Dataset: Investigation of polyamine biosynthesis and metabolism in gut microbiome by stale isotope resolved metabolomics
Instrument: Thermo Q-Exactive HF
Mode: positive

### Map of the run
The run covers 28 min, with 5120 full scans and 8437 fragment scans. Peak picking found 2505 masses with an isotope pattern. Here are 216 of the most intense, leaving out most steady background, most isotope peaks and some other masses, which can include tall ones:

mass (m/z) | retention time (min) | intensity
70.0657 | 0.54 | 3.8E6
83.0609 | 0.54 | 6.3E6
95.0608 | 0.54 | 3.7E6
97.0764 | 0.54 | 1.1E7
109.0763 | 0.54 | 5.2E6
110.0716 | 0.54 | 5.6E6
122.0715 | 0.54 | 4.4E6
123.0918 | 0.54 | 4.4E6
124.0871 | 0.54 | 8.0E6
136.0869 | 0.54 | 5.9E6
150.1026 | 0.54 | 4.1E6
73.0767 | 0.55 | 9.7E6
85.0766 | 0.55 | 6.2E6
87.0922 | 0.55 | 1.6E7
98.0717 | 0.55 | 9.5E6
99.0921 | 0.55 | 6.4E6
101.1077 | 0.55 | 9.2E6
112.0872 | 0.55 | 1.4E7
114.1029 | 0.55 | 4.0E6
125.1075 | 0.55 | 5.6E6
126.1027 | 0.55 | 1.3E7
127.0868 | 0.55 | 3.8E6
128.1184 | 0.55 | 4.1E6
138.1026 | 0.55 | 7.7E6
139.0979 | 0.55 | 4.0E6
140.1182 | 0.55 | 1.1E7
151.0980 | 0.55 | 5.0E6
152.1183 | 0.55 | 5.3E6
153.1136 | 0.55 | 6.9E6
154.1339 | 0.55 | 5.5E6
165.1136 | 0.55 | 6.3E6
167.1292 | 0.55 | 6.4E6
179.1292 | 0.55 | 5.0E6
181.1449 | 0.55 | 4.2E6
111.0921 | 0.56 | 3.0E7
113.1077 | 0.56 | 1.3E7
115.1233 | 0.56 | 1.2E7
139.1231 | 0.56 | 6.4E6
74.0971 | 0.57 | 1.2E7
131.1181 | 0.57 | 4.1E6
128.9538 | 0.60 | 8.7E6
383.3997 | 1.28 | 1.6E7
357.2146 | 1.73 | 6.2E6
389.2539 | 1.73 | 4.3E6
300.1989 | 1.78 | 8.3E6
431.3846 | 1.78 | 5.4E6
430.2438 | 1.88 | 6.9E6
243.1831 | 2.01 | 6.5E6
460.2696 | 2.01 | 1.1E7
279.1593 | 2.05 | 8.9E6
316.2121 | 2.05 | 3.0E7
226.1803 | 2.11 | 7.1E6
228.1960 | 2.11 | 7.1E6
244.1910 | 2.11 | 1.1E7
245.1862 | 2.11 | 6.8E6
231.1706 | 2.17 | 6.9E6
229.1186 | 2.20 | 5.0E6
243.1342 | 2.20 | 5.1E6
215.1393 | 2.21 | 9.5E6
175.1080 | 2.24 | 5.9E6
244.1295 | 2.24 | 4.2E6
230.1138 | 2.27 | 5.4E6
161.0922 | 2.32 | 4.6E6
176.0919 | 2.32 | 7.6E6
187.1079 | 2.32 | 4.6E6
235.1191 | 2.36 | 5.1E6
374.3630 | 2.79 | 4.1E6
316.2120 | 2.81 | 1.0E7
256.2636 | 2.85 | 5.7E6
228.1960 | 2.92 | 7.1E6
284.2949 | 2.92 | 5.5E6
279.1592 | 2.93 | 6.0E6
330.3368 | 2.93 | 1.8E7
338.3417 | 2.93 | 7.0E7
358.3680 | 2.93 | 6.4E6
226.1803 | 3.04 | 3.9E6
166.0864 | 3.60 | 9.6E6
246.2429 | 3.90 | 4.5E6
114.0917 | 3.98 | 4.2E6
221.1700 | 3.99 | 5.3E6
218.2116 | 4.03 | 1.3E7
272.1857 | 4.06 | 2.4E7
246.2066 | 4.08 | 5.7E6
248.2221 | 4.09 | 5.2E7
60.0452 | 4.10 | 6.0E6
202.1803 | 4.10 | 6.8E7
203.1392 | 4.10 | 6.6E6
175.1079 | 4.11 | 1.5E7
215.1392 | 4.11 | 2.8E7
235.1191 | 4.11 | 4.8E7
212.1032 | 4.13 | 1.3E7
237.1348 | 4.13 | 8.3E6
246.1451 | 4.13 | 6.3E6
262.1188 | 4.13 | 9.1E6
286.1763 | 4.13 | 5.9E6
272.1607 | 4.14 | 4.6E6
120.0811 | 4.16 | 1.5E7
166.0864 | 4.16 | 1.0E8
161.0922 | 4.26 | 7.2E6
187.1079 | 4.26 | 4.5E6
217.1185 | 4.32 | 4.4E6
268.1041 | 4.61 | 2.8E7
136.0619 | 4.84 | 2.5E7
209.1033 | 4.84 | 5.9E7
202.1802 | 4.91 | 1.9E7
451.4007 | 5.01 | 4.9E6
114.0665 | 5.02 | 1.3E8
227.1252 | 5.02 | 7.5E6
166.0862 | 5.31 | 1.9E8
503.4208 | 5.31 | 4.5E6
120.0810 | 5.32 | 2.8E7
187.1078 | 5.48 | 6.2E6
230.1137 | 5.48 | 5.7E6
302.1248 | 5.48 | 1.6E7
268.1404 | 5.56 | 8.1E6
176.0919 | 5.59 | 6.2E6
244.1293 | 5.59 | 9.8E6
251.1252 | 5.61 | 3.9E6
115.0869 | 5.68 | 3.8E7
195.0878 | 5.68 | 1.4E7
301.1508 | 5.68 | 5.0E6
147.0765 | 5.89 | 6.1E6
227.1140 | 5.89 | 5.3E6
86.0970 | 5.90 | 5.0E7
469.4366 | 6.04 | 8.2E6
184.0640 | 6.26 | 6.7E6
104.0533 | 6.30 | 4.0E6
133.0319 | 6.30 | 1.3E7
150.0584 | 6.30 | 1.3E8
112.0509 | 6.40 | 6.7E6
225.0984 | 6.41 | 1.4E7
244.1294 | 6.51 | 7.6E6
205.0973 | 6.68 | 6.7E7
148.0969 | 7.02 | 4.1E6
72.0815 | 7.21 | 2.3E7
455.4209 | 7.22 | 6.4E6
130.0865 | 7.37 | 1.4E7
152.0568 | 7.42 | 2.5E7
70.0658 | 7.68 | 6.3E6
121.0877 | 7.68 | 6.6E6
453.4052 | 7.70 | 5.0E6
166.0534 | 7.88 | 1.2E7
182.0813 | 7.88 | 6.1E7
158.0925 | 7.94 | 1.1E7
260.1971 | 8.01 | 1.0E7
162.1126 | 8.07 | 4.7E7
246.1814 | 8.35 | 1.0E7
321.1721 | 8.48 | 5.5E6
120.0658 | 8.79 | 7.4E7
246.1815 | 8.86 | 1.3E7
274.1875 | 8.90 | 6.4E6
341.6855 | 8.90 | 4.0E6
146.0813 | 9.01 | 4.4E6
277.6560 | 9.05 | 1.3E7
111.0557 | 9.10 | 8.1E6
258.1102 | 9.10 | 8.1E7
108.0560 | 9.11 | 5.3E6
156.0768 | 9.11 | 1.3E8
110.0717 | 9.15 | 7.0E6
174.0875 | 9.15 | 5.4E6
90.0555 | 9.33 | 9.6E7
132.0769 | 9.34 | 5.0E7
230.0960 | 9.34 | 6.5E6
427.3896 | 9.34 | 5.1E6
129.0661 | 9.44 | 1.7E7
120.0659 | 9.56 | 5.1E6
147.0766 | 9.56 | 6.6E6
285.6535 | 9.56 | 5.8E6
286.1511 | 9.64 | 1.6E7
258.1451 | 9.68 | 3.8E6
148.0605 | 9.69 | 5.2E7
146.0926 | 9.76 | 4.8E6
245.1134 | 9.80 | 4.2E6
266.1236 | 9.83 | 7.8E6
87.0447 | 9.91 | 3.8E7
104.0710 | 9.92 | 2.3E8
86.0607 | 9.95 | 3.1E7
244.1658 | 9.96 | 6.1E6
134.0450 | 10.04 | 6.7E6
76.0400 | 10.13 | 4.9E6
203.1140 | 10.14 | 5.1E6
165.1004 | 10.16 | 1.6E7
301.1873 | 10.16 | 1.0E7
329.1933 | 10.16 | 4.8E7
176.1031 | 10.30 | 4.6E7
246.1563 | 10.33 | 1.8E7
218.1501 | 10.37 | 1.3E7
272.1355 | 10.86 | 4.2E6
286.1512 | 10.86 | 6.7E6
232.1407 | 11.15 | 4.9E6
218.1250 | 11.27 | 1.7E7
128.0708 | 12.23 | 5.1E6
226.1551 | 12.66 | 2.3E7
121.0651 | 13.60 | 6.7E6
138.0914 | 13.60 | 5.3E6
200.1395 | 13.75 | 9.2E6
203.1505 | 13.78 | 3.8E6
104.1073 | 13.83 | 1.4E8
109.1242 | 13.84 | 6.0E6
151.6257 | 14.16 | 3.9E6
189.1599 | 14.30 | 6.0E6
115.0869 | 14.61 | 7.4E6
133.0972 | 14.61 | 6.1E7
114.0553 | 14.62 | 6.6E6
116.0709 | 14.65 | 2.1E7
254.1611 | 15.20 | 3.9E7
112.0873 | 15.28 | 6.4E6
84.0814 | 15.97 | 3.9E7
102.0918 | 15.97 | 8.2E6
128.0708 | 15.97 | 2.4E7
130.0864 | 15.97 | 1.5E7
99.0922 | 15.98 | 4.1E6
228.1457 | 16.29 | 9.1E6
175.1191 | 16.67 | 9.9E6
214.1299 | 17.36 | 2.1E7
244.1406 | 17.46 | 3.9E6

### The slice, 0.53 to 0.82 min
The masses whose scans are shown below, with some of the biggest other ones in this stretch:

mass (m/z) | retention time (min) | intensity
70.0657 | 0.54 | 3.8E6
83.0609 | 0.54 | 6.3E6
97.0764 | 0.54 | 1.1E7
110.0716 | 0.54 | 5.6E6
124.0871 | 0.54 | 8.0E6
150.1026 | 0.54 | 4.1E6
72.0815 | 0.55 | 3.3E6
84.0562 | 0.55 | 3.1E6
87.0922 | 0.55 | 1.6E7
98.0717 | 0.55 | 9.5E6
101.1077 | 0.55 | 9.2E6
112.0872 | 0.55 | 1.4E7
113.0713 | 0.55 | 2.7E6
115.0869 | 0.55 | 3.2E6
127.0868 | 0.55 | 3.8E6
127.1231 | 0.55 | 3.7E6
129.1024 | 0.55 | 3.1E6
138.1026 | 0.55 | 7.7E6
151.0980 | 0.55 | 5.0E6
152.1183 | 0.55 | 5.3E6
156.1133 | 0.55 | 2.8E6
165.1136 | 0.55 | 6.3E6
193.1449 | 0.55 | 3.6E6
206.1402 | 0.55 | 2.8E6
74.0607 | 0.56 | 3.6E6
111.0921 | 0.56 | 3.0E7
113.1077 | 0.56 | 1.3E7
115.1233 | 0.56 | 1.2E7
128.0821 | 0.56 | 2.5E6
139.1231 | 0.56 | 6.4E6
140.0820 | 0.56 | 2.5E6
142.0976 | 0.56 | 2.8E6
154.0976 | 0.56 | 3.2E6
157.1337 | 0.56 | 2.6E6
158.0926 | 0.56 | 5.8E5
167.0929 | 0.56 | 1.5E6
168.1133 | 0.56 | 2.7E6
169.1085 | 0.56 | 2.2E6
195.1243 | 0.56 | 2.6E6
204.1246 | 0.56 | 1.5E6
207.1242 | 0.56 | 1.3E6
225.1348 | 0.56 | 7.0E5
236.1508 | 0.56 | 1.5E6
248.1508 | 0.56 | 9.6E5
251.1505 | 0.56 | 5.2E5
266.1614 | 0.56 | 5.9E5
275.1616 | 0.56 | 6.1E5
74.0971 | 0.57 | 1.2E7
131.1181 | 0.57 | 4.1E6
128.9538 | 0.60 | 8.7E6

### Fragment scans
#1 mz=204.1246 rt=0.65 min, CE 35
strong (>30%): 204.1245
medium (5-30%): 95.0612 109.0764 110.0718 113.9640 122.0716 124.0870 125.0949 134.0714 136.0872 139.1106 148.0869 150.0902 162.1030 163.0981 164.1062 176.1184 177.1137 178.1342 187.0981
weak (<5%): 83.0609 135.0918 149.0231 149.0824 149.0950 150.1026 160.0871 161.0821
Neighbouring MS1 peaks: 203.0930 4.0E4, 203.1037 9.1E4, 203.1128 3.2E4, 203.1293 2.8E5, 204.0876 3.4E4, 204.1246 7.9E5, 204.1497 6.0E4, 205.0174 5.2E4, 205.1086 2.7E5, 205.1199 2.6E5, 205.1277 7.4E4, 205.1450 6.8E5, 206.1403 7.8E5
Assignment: Ion formula C10H14N5+; adduct and structure open.
Peak assignments:
83.0609 = C4H7N2+
95.0612 = C5H7N2+
109.0764 = C6H9N2+ loss of C4H5N3
110.0718 = C5H8N3+ loss of C5H6N2
122.0716 = C6H8N3+ loss of C4H6N2
124.0870 = C6H10N3+ loss of C4H4N2
134.0714 = C7H8N3+ loss of C3H6N2
135.0918 = C8H11N2+ loss of C2H3N3
136.0872 = C7H10N3+ loss of C3H4N2
148.0869 = C8H10N3+ loss of C2H4N2
149.0824 = C7H9N4+ loss of C3H5N
149.0950 = C8H11N3+•
150.0902 = C7H10N4+•
150.1026 = C8H12N3+ loss of C2H2N2
160.0871 = C9H10N3+ loss of CH4N2
161.0821 = C8H9N4+ loss of C2H5N
162.1030 = C9H12N3+ loss of CH2N2
163.0981 = C8H11N4+ loss of C2H3N
164.1062 = C8H12N4+•
187.0981 = C10H11N4+ loss of NH3
204.1245 = precursor

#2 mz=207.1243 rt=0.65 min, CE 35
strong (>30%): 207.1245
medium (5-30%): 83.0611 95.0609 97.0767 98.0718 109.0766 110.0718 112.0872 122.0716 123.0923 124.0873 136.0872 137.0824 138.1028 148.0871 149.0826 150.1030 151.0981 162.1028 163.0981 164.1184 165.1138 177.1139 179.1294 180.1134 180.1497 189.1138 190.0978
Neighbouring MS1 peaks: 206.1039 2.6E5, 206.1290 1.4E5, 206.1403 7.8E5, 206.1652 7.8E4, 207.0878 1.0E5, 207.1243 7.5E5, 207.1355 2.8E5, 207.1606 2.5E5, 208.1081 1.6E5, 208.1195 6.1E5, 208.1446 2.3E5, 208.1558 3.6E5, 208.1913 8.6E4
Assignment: Ion formula probably C10H15N4O+. This ion alone may not settle the call. The spectrum may be mixed.
Peak assignments:
83.0611 = C4H7N2+
95.0609 = C5H7N2+
97.0767 = C5H9N2+
98.0718 = C4H8N3+
109.0766 = C6H9N2+ loss of C4H6N2O
110.0718 = C5H8N3+ loss of C5H7NO
112.0872 = C5H10N3+ loss of C5H5NO
122.0716 = C6H8N3+ loss of C4H7NO
123.0923 = C7H11N2+ loss of C3H4N2O
124.0873 = C6H10N3+ loss of C4H5NO
136.0872 = C7H10N3+ loss of C3H5NO
137.0824 = C6H9N4+ loss of C4H6O
138.1028 = C7H12N3+ loss of C3H3NO
148.0871 = C8H10N3+ loss of C2H5NO
149.0826 = C7H9N4+ loss of C3H6O
150.1030 = C8H12N3+ loss of C2H3NO
151.0981 = C7H11N4+ loss of C3H4O
162.1028 = C9H12N3+ loss of CH3NO
163.0981 = C8H11N4+ loss of C2H4O
164.1184 = C9H14N3+ loss of HNCO
165.1138 = C8H13N4+ loss of C2H2O
179.1294 = C9H15N4+ loss of CO
180.1134 = C9H14N3O+ loss of HCN
189.1138 = C10H13N4+ loss of H2O
190.0978 = C10H12N3O+ loss of NH3
207.1245 = precursor

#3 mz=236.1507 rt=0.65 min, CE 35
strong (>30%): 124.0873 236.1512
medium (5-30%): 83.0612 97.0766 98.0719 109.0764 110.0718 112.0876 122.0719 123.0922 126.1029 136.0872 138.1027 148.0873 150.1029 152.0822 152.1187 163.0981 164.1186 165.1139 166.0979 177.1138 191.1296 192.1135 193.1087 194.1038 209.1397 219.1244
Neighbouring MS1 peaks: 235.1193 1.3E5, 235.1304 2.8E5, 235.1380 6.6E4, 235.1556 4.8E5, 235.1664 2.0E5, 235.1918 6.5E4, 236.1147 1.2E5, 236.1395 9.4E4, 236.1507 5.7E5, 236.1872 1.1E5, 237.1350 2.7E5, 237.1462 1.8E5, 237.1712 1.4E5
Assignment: Ion formula probably C11H18N5O+. This ion alone may not settle the call.
Peak assignments:
83.0612 = C4H7N2+
97.0766 = C5H9N2+
98.0719 = C4H8N3+
109.0764 = C6H9N2+
110.0718 = C5H8N3+
112.0876 = C5H10N3+
122.0719 = C6H8N3+
123.0922 = C7H11N2+
124.0873 = C6H10N3+
126.1029 = C6H12N3+
136.0872 = C7H10N3+
138.1027 = C7H12N3+ loss of C4H6N2O
148.0873 = C8H10N3+ loss of C3H8N2O
150.1029 = C8H12N3+ loss of C3H6N2O
152.0822 = C7H10N3O+ loss of C4H8N2
152.1187 = C8H14N3+ loss of C3H4N2O
163.0981 = C8H11N4+ loss of C3H7NO
164.1186 = C9H14N3+ loss of C2H4N2O
165.1139 = C8H13N4+ loss of C3H5NO
166.0979 = C8H12N3O+ loss of C3H6N2
191.1296 = C10H15N4+ loss of CH3NO
192.1135 = C10H14N3O+ loss of CH4N2
193.1087 = C9H13N4O+ loss of C2H5N
194.1038 = C8H12N5O+ loss of C3H6
209.1397 = C10H17N4O+ loss of HCN
219.1244 = C11H15N4O+ loss of NH3
236.1512 = precursor

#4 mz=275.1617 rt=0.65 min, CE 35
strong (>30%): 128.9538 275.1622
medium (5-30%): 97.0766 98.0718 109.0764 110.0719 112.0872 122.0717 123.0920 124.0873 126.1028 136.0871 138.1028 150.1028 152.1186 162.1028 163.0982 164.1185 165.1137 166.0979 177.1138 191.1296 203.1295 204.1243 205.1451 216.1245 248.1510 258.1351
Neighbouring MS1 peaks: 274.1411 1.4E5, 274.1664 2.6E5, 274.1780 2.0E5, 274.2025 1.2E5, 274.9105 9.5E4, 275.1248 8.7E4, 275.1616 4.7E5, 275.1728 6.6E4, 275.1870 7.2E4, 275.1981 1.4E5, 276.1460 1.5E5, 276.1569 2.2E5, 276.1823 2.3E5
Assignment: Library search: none. Formula: undetermined. Small ions: 166.0979 C8H12N3O+, 165.1137 C8H13N4+, 164.1185 C9H14N3+, 163.0982 C8H11N4+, 162.1028 C9H12N3+, 152.1186 C8H14N3+, 150.1028 C8H12N3+, 138.1028 C7H12N3+, 136.0871 C7H10N3+, 126.1028 C6H12N3+, 124.0873 C6H10N3+, 123.0920 C7H11N2+, 122.0717 C6H8N3+, 112.0872 C5H10N3+, 110.0719 C5H8N3+, 109.0764 C6H9N2+, 98.0718 C4H8N3+, 97.0766 C5H9N2+. The spectrum may be mixed.

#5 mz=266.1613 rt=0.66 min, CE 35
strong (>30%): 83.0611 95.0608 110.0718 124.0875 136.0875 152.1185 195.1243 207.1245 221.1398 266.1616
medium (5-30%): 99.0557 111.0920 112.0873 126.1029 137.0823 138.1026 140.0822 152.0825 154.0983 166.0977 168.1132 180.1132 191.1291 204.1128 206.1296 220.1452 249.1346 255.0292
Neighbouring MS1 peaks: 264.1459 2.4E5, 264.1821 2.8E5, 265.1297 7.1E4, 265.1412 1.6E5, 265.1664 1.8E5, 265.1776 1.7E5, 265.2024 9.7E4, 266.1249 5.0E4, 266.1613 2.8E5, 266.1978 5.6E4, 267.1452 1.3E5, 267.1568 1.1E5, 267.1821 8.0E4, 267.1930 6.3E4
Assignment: Ion formula probably C12H20N5O2+. This ion alone may not settle the call.
Peak assignments:
83.0611 = C4H7N2+
95.0608 = C5H7N2+
99.0557 = C4H7N2O+
110.0718 = C5H8N3+
111.0920 = C6H11N2+
112.0873 = C5H10N3+
124.0875 = C6H10N3+
126.1029 = C6H12N3+
136.0875 = C7H10N3+
137.0823 = C6H9N4+
138.1026 = C7H12N3+
140.0822 = C6H10N3O+
152.0825 = C7H10N3O+
152.1185 = C8H14N3+
154.0983 = C7H12N3O+
166.0977 = C8H12N3O+
168.1132 = C8H14N3O+ loss of C4H6N2O
180.1132 = C9H14N3O+ loss of C3H6N2O
191.1291 = C10H15N4+ loss of C2H5NO2
195.1243 = C9H15N4O+ loss of C3H5NO
206.1296 = C11H16N3O+ loss of CH4N2O
207.1245 = C10H15N4O+ loss of C2H5NO
266.1616 = precursor

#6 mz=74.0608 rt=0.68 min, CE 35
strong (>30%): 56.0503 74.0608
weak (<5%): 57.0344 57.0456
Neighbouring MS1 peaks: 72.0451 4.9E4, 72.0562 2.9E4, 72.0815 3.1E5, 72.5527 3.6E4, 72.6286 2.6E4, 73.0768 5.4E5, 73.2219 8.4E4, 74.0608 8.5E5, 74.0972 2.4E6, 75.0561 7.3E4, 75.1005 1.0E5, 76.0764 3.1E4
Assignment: Ion formula C3H8NO+; adduct and structure open. The spectrum may be mixed.
Possible structures for C3H7NO [M+H]+ (probability):
N-Methylacetamide, CNC(C)=O (0.17)
Acetone oxime, CC(C)=NO (0.07)
3-methylaziridin-2-ol, CC1NC1O (0.04)
Oxazolidine, C1COCN1 (0.03)
something else (0.69)
Peak assignments:
56.0503 = C3H6N+ loss of H2O
74.0608 = precursor

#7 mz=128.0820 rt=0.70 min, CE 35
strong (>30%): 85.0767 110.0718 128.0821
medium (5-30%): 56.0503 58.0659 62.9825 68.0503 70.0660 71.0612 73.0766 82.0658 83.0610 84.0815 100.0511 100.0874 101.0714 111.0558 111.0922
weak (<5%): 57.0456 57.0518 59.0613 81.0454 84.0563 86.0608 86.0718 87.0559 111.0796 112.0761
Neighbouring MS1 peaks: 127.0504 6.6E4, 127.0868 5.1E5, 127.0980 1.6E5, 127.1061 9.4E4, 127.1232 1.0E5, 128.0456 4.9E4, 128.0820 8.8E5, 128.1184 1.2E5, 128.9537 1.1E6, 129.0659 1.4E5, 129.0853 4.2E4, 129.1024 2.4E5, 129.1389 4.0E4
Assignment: Ion formula C5H10N3O+; adduct and structure open.
Peak assignments:
56.0503 = C3H6N+ loss of C2H4N2O
57.0456 = C2H5N2+ loss of C3H5NO
58.0659 = C3H8N+ loss of C2H2N2O
59.0613 = C2H7N2+ loss of C3H3NO
68.0503 = C4H6N+ loss of CH4N2O
70.0660 = C4H8N+ loss of CH2N2O
71.0612 = C3H7N2+ loss of C2H3NO
73.0766 = C3H9N2+ loss of C2HNO
81.0454 = C4H5N2+ loss of CH5NO
83.0610 = C4H7N2+ loss of CH3NO
84.0563 = C3H6N3+ loss of C2H4O
85.0767 = C4H9N2+ loss of HNCO
86.0608 = C4H8NO+ loss of CH2N2
86.0718 = C3H8N3+ loss of C2H2O
87.0559 = C3H7N2O+ loss of C2H3N
100.0511 = C3H6N3O+ loss of C2H4
100.0874 = C4H10N3+ loss of CO
101.0714 = C4H9N2O+ loss of HCN
110.0718 = C5H8N3+ loss of H2O
111.0558 = C5H7N2O+ loss of NH3
128.0821 = precursor

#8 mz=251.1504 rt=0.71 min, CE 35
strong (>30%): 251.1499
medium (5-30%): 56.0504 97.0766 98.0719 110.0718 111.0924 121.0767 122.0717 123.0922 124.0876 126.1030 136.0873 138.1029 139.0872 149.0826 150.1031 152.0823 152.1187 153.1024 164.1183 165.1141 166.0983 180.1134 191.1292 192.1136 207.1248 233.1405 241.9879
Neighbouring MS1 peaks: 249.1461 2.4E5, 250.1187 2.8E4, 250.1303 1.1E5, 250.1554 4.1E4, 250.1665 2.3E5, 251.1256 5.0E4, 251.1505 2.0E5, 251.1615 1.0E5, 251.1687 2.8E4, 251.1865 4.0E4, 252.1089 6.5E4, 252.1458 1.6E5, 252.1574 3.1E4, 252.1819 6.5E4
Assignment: Ion formula probably C12H19N4O2+. This ion alone may not settle the call. The spectrum may be mixed.
Peak assignments:
56.0504 = C3H6N+
97.0766 = C5H9N2+
98.0719 = C4H8N3+
110.0718 = C5H8N3+
111.0924 = C6H11N2+
121.0767 = C7H9N2+
122.0717 = C6H8N3+
123.0922 = C7H11N2+
124.0876 = C6H10N3+
126.1030 = C6H12N3+
136.0873 = C7H10N3+
138.1029 = C7H12N3+
139.0872 = C7H11N2O+
149.0826 = C7H9N4+
150.1031 = C8H12N3+
152.0823 = C7H10N3O+ loss of C5H9NO
152.1187 = C8H14N3+ loss of C4H5NO2
153.1024 = C8H13N2O+ loss of C4H6N2O
164.1183 = C9H14N3+ loss of C3H5NO2
165.1141 = C8H13N4+ loss of C4H6O2
166.0983 = C8H12N3O+ loss of C4H7NO
180.1134 = C9H14N3O+ loss of C3H5NO
191.1292 = C10H15N4+ loss of C2H4O2
192.1136 = C10H14N3O+ loss of C2H5NO
207.1248 = C10H15N4O+ loss of C2H4O
233.1405 = C12H17N4O+ loss of H2O
251.1499 = precursor

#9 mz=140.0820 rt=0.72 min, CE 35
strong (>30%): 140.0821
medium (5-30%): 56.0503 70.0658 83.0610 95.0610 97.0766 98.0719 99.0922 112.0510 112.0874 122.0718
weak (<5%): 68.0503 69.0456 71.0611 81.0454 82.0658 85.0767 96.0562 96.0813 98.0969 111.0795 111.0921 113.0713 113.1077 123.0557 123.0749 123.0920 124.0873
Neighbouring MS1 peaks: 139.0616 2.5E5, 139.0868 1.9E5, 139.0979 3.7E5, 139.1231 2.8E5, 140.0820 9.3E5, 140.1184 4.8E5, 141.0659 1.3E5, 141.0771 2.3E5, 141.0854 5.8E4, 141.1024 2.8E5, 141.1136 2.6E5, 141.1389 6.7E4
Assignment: Ion formula C6H10N3O+; adduct and structure open.
Peak assignments:
56.0503 = C3H6N+ loss of C3H4N2O
68.0503 = C4H6N+ loss of C2H4N2O
69.0456 = C3H5N2+ loss of C3H5NO
70.0658 = C4H8N+ loss of C2H2N2O
71.0611 = C3H7N2+ loss of C3H3NO
81.0454 = C4H5N2+ loss of C2H5NO
82.0658 = C5H8N+ loss of CH2N2O
83.0610 = C4H7N2+ loss of C2H3NO
85.0767 = C4H9N2+ loss of C2HNO
95.0610 = C5H7N2+ loss of CH3NO
96.0562 = C4H6N3+ loss of C2H4O
97.0766 = C5H9N2+ loss of HNCO
98.0719 = C4H8N3+ loss of C2H2O
112.0510 = C4H6N3O+ loss of C2H4
112.0874 = C5H10N3+ loss of CO
113.0713 = C5H9N2O+ loss of HCN
122.0718 = C6H8N3+ loss of H2O
123.0557 = C6H7N2O+ loss of NH3
140.0821 = precursor

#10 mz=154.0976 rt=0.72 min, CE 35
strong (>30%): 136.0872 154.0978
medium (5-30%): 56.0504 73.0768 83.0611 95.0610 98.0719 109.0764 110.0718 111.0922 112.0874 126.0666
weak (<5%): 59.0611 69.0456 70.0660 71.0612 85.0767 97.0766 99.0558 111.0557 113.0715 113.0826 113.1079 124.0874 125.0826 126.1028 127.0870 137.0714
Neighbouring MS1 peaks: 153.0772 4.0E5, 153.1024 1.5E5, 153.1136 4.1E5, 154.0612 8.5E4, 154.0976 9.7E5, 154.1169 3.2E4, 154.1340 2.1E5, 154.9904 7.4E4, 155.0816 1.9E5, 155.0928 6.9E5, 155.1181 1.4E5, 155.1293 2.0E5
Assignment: Ion formula C7H12N3O+; adduct and structure open.
Peak assignments:
56.0504 = C3H6N+ loss of C4H6N2O
59.0611 = C2H7N2+ loss of C5H5NO
69.0456 = C3H5N2+ loss of C4H7NO
70.0660 = C4H8N+ loss of C3H4N2O
71.0612 = C3H7N2+ loss of C4H5NO
73.0768 = C3H9N2+ loss of C4H3NO
83.0611 = C4H7N2+ loss of C3H5NO
85.0767 = C4H9N2+ loss of C3H3NO
95.0610 = C5H7N2+ loss of C2H5NO
97.0766 = C5H9N2+ loss of C2H3NO
98.0719 = C4H8N3+ loss of C3H4O
99.0558 = C4H7N2O+ loss of C3H5N
109.0764 = C6H9N2+ loss of CH3NO
110.0718 = C5H8N3+ loss of C2H4O
111.0557 = C5H7N2O+ loss of C2H5N
111.0922 = C6H11N2+ loss of HNCO
112.0874 = C5H10N3+ loss of C2H2O
113.0715 = C5H9N2O+ loss of C2H3N
124.0874 = C6H10N3+ loss of CH2O
126.0666 = C5H8N3O+ loss of C2H4
126.1028 = C6H12N3+ loss of CO
127.0870 = C6H11N2O+ loss of HCN
136.0872 = C7H10N3+ loss of H2O
137.0714 = C7H9N2O+ loss of NH3
154.0978 = precursor

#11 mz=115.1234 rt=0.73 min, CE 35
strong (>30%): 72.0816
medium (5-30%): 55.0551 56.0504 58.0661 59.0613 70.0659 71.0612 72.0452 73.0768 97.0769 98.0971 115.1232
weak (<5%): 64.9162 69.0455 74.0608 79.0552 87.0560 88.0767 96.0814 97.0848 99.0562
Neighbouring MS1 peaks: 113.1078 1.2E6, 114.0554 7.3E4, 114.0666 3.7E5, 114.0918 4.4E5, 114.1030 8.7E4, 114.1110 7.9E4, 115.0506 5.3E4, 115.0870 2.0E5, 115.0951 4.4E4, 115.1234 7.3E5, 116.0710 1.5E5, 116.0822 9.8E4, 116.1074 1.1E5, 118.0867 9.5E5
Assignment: Likely formula C6H14N2 ([M+H]+, ion C6H15N2+).
Peak assignments:
55.0551 = C4H7+ loss of C2H8N2
56.0504 = C3H6N+ loss of C3H9N
58.0661 = C3H8N+ loss of C3H7N
59.0613 = C2H7N2+ loss of C4H8
70.0659 = C4H8N+ loss of C2H7N
71.0612 = C3H7N2+ loss of C3H8
72.0816 = C4H10N+ loss of C2H5N
73.0768 = C3H9N2+ loss of C3H6
98.0971 = C6H12N+ loss of NH3
115.1232 = precursor

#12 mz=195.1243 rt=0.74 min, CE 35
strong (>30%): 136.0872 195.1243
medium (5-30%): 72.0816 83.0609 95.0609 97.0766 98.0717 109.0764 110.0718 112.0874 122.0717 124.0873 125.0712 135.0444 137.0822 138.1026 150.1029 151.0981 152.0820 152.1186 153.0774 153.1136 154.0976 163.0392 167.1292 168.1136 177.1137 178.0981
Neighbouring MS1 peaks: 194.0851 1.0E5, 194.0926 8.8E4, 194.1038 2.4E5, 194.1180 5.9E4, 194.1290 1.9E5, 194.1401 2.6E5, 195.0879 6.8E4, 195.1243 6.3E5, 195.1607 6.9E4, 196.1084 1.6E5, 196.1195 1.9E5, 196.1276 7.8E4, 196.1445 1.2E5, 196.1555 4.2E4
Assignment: Ion formula probably C9H15N4O+.
Peak assignments:
72.0816 = C4H10N+
83.0609 = C4H7N2+
95.0609 = C5H7N2+
97.0766 = C5H9N2+ loss of C4H6N2O
98.0717 = C4H8N3+ loss of C5H7NO
109.0764 = C6H9N2+ loss of C3H6N2O
110.0718 = C5H8N3+ loss of C4H7NO
112.0874 = C5H10N3+ loss of C4H5NO
122.0717 = C6H8N3+ loss of C3H7NO
124.0873 = C6H10N3+ loss of C3H5NO
125.0712 = C6H9N2O+ loss of C3H6N2
136.0872 = C7H10N3+ loss of C2H5NO
137.0822 = C6H9N4+ loss of C3H6O
138.1026 = C7H12N3+ loss of C2H3NO
150.1029 = C8H12N3+ loss of CH3NO
151.0981 = C7H11N4+ loss of C2H4O
152.0820 = C7H10N3O+ loss of C2H5N
152.1186 = C8H14N3+ loss of HNCO
153.0774 = C6H9N4O+ loss of C3H6
153.1136 = C7H13N4+ loss of C2H2O
154.0976 = C7H12N3O+ loss of C2H3N
167.1292 = C8H15N4+ loss of CO
168.1136 = C8H14N3O+ loss of HCN
178.0981 = C9H12N3O+ loss of NH3
195.1243 = precursor

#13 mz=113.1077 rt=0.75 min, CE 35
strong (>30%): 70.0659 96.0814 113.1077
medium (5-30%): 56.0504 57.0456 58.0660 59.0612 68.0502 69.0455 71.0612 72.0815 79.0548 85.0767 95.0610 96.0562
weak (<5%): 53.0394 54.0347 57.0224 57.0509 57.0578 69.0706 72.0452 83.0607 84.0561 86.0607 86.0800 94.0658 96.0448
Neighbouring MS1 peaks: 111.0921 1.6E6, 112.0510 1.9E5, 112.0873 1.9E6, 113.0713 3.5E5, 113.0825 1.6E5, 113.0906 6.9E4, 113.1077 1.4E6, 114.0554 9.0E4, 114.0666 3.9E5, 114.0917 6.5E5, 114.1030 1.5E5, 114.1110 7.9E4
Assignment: Likely formula C6H12N2 ([M+H]+, ion C6H13N2+).
Peak assignments:
56.0504 = C3H6N+ loss of C3H7N
57.0456 = C2H5N2+ loss of C4H8
58.0660 = C3H8N+ loss of C3H5N
59.0612 = C2H7N2+ loss of C4H6
68.0502 = C4H6N+ loss of C2H7N
69.0455 = C3H5N2+ loss of C3H8
70.0659 = C4H8N+ loss of C2H5N
71.0612 = C3H7N2+ loss of C3H6
72.0815 = C4H10N+ loss of C2H3N
85.0767 = C4H9N2+ loss of C2H4
96.0814 = C6H10N+ loss of NH3
113.1077 = precursor

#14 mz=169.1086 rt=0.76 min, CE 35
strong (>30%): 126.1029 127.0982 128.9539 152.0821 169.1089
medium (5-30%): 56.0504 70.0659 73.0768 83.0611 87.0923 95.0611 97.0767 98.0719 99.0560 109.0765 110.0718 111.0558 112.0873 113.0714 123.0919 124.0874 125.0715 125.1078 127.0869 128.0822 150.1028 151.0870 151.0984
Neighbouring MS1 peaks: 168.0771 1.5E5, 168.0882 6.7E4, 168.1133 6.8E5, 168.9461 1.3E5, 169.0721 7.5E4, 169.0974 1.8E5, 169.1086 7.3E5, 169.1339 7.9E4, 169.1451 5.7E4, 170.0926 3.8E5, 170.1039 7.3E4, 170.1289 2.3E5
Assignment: Ion formula probably C7H13N4O+.
Peak assignments:
56.0504 = C3H6N+
70.0659 = C4H8N+ loss of C3H5N3O
73.0768 = C3H9N2+ loss of C4H4N2O
83.0611 = C4H7N2+ loss of C3H6N2O
87.0923 = C4H11N2+ loss of C3H2N2O
95.0611 = C5H7N2+ loss of C2H6N2O
97.0767 = C5H9N2+ loss of C2H4N2O
98.0719 = C4H8N3+ loss of C3H5NO
99.0560 = C4H7N2O+ loss of C3H6N2
109.0765 = C6H9N2+ loss of CH4N2O
110.0718 = C5H8N3+ loss of C2H5NO
111.0558 = C5H7N2O+ loss of C2H6N2
112.0873 = C5H10N3+ loss of C2H3NO
113.0714 = C5H9N2O+ loss of C2H4N2
124.0874 = C6H10N3+ loss of CH3NO
125.0715 = C6H9N2O+ loss of CH4N2
126.1029 = C6H12N3+ loss of HNCO
127.0869 = C6H11N2O+ loss of CH2N2
127.0982 = C5H11N4+ loss of C2H2O
128.0822 = C5H10N3O+ loss of C2H3N
151.0984 = C7H11N4+ loss of H2O
152.0821 = C7H10N3O+ loss of NH3
169.1089 = precursor

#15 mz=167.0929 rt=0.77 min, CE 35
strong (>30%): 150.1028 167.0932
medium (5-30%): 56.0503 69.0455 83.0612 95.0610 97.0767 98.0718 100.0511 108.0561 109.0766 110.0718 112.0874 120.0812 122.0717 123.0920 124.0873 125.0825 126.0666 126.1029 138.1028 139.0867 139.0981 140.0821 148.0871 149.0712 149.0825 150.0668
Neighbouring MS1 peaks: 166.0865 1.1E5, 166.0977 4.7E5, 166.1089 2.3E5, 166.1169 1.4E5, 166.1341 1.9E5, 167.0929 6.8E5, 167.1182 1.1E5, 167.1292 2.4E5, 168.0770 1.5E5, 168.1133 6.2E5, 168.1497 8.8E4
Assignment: Ion formula probably C7H11N4O+.
Peak assignments:
56.0503 = C3H6N+
69.0455 = C3H5N2+ loss of C4H6N2O
83.0612 = C4H7N2+ loss of C3H4N2O
95.0610 = C5H7N2+ loss of C2H4N2O
97.0767 = C5H9N2+ loss of C2H2N2O
98.0718 = C4H8N3+ loss of C3H3NO
100.0511 = C3H6N3O+ loss of C4H5N
108.0561 = C5H6N3+ loss of C2H5NO
109.0766 = C6H9N2+ loss of CH2N2O
110.0718 = C5H8N3+ loss of C2H3NO
112.0874 = C5H10N3+ loss of C2HNO
122.0717 = C6H8N3+ loss of CH3NO
124.0873 = C6H10N3+ loss of HNCO
125.0825 = C5H9N4+ loss of C2H2O
126.0666 = C5H8N3O+ loss of C2H3N
139.0981 = C6H11N4+ loss of CO
140.0821 = C6H10N3O+ loss of HCN
149.0825 = C7H9N4+ loss of H2O
150.0668 = C7H8N3O+ loss of NH3
167.0932 = precursor

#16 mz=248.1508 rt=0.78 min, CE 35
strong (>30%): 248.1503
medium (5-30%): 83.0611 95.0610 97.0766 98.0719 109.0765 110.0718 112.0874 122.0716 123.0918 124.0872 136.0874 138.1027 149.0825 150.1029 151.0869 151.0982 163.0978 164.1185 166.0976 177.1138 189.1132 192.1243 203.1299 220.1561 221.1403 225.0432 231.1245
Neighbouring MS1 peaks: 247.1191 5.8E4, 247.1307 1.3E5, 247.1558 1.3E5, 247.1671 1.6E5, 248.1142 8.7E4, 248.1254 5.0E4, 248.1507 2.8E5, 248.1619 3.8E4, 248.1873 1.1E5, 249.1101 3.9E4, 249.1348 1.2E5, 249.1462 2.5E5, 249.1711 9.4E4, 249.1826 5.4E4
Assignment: Ion formula probably C12H18N5O+. This ion alone may not settle the call. The spectrum may be mixed.
Peak assignments:
83.0611 = C4H7N2+
95.0610 = C5H7N2+
97.0766 = C5H9N2+
98.0719 = C4H8N3+
109.0765 = C6H9N2+
110.0718 = C5H8N3+
112.0874 = C5H10N3+
122.0716 = C6H8N3+
123.0918 = C7H11N2+
124.0872 = C6H10N3+
136.0874 = C7H10N3+
138.1027 = C7H12N3+
149.0825 = C7H9N4+ loss of C5H9NO
150.1029 = C8H12N3+ loss of C4H6N2O
151.0869 = C8H11N2O+ loss of C4H7N3
151.0982 = C7H11N4+ loss of C5H7NO
163.0978 = C8H11N4+ loss of C4H7NO
164.1185 = C9H14N3+ loss of C3H4N2O
166.0976 = C8H12N3O+ loss of C4H6N2
192.1243 = C9H14N5+ loss of C3H4O
203.1299 = C11H15N4+ loss of CH3NO
220.1561 = C11H18N5+ loss of CO
231.1245 = C12H15N4O+ loss of NH3
248.1503 = precursor

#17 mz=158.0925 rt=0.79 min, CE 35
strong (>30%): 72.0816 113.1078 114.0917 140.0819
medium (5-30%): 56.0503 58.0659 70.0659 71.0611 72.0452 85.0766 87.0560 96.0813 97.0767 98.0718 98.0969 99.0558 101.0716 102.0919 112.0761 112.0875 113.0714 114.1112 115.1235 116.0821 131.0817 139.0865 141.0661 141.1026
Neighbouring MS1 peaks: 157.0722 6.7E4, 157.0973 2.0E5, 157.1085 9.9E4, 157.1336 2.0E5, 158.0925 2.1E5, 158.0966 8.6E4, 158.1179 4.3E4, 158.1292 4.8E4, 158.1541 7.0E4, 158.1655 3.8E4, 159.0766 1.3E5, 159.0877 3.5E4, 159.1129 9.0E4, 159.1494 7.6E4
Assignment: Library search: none. Formula: undetermined. Precursor loses H2O to 140.0819. Small ions: 141.0661 C6H9N2O2+, 140.0819 C6H10N3O+, 131.0817 C5H11N2O2+, 116.0821 C4H10N3O+, 114.0917 C6H12NO+, 113.0714 C5H9N2O+, 112.0875 C5H10N3+, 112.0761 C6H10NO+, 102.0919 C5H12NO+, 101.0716 C4H9N2O+, 99.0558 C4H7N2O+, 98.0718 C4H8N3+, 97.0767 C5H9N2+, 96.0813 C6H10N+, 87.0560 C3H7N2O+, 85.0766 C4H9N2+, 72.0816 C4H10N+, 72.0452 C3H6NO+, 71.0611 C3H7N2+, 70.0659 C4H8N+, 58.0659 C3H8N+. Possible markers: 70.0659 (proline immonium). The spectrum may be mixed.

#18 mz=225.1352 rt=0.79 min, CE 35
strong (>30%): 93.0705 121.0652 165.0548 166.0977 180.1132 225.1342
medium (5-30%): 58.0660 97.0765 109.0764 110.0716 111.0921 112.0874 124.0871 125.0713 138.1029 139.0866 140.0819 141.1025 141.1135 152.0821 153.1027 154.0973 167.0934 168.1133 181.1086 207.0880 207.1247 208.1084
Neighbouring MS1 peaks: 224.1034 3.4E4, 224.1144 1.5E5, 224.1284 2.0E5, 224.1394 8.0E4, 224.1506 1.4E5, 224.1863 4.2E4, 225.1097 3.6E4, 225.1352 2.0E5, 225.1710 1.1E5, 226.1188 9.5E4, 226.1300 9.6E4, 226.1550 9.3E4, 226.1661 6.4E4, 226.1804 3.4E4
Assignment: Ion formula probably C10H17N4O2+. This ion alone may not settle the call.
Peak assignments:
58.0660 = C3H8N+
93.0705 = C7H9+
97.0765 = C5H9N2+
109.0764 = C6H9N2+
110.0716 = C5H8N3+
111.0921 = C6H11N2+
112.0874 = C5H10N3+
121.0652 = C8H9O+
124.0871 = C6H10N3+
125.0713 = C6H9N2O+
138.1029 = C7H12N3+ loss of C3H5NO2
139.0866 = C7H11N2O+ loss of C3H6N2O
140.0819 = C6H10N3O+ loss of C4H7NO
141.1025 = C7H13N2O+ loss of C3H4N2O
141.1135 = C6H13N4+ loss of C4H4O2
152.0821 = C7H10N3O+ loss of C3H7NO
153.1027 = C8H13N2O+ loss of C2H4N2O
154.0973 = C7H12N3O+ loss of C3H5NO
165.0548 = C7H7N3O2+•
166.0977 = C8H12N3O+ loss of C2H5NO
167.0934 = C7H11N4O+ loss of C3H6O
168.1133 = C8H14N3O+ loss of C2H3NO
180.1132 = C9H14N3O+ loss of CH3NO
181.1086 = C8H13N4O+ loss of C2H4O
207.1247 = C10H15N4O+ loss of H2O
208.1084 = C10H14N3O2+ loss of NH3
225.1342 = precursor

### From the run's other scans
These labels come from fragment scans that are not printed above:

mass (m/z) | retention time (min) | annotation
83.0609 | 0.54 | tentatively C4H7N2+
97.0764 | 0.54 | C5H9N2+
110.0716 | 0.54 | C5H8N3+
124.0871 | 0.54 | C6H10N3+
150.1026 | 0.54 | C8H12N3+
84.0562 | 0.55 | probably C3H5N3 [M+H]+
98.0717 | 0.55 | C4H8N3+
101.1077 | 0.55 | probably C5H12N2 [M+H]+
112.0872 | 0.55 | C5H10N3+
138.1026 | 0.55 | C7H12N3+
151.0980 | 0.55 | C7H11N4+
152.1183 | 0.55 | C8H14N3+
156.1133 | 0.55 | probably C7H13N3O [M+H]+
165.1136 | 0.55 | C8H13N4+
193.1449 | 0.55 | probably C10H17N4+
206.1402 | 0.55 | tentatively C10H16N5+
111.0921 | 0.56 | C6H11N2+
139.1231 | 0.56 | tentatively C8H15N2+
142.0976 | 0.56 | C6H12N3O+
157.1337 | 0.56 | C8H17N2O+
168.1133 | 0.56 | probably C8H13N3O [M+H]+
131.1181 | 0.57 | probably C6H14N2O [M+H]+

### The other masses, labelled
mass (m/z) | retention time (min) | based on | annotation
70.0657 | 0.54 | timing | probably an in-source fragment of the molecule that gives 115.1233 (C6H14N2)
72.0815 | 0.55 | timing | probably an in-source fragment of the molecule that gives 115.1233 (C6H14N2)
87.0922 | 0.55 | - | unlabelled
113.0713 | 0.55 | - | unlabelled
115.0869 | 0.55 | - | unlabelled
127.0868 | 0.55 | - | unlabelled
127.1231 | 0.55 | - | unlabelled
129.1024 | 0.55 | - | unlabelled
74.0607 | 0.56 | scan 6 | C3H8NO+ (the spectrum may be mixed)
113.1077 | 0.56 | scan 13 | probably C6H12N2 [M+H]+
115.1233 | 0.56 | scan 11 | probably C6H14N2 [M+H]+
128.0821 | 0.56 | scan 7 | C5H10N3O+
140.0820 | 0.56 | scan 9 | C6H10N3O+
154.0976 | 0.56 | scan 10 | C7H12N3O+
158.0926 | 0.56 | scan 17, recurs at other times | unlabelled (perhaps background, or a peak's tail)
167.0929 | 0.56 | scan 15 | tentatively C7H11N4O+
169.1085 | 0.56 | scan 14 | tentatively C7H13N4O+
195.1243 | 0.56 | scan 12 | tentatively C9H15N4O+
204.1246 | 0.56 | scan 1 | C10H14N5+
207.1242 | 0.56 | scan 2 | tentatively C10H15N4O+ (the spectrum may be mixed)
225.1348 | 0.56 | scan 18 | tentatively C10H17N4O2+
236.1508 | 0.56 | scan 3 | tentatively C11H18N5O+
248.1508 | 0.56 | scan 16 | tentatively C12H18N5O+ (the spectrum may be mixed)
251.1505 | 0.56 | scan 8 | tentatively C12H19N4O2+ (the spectrum may be mixed)
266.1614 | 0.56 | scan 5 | tentatively C12H20N5O2+
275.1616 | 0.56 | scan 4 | unlabelled
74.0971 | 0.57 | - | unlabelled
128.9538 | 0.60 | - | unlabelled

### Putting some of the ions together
- At 0.56 min, 3 masses probably come from one molecule, C6H14N2: 115.1233 [M+H]+, 70.0657 fragment and 72.0815 fragment.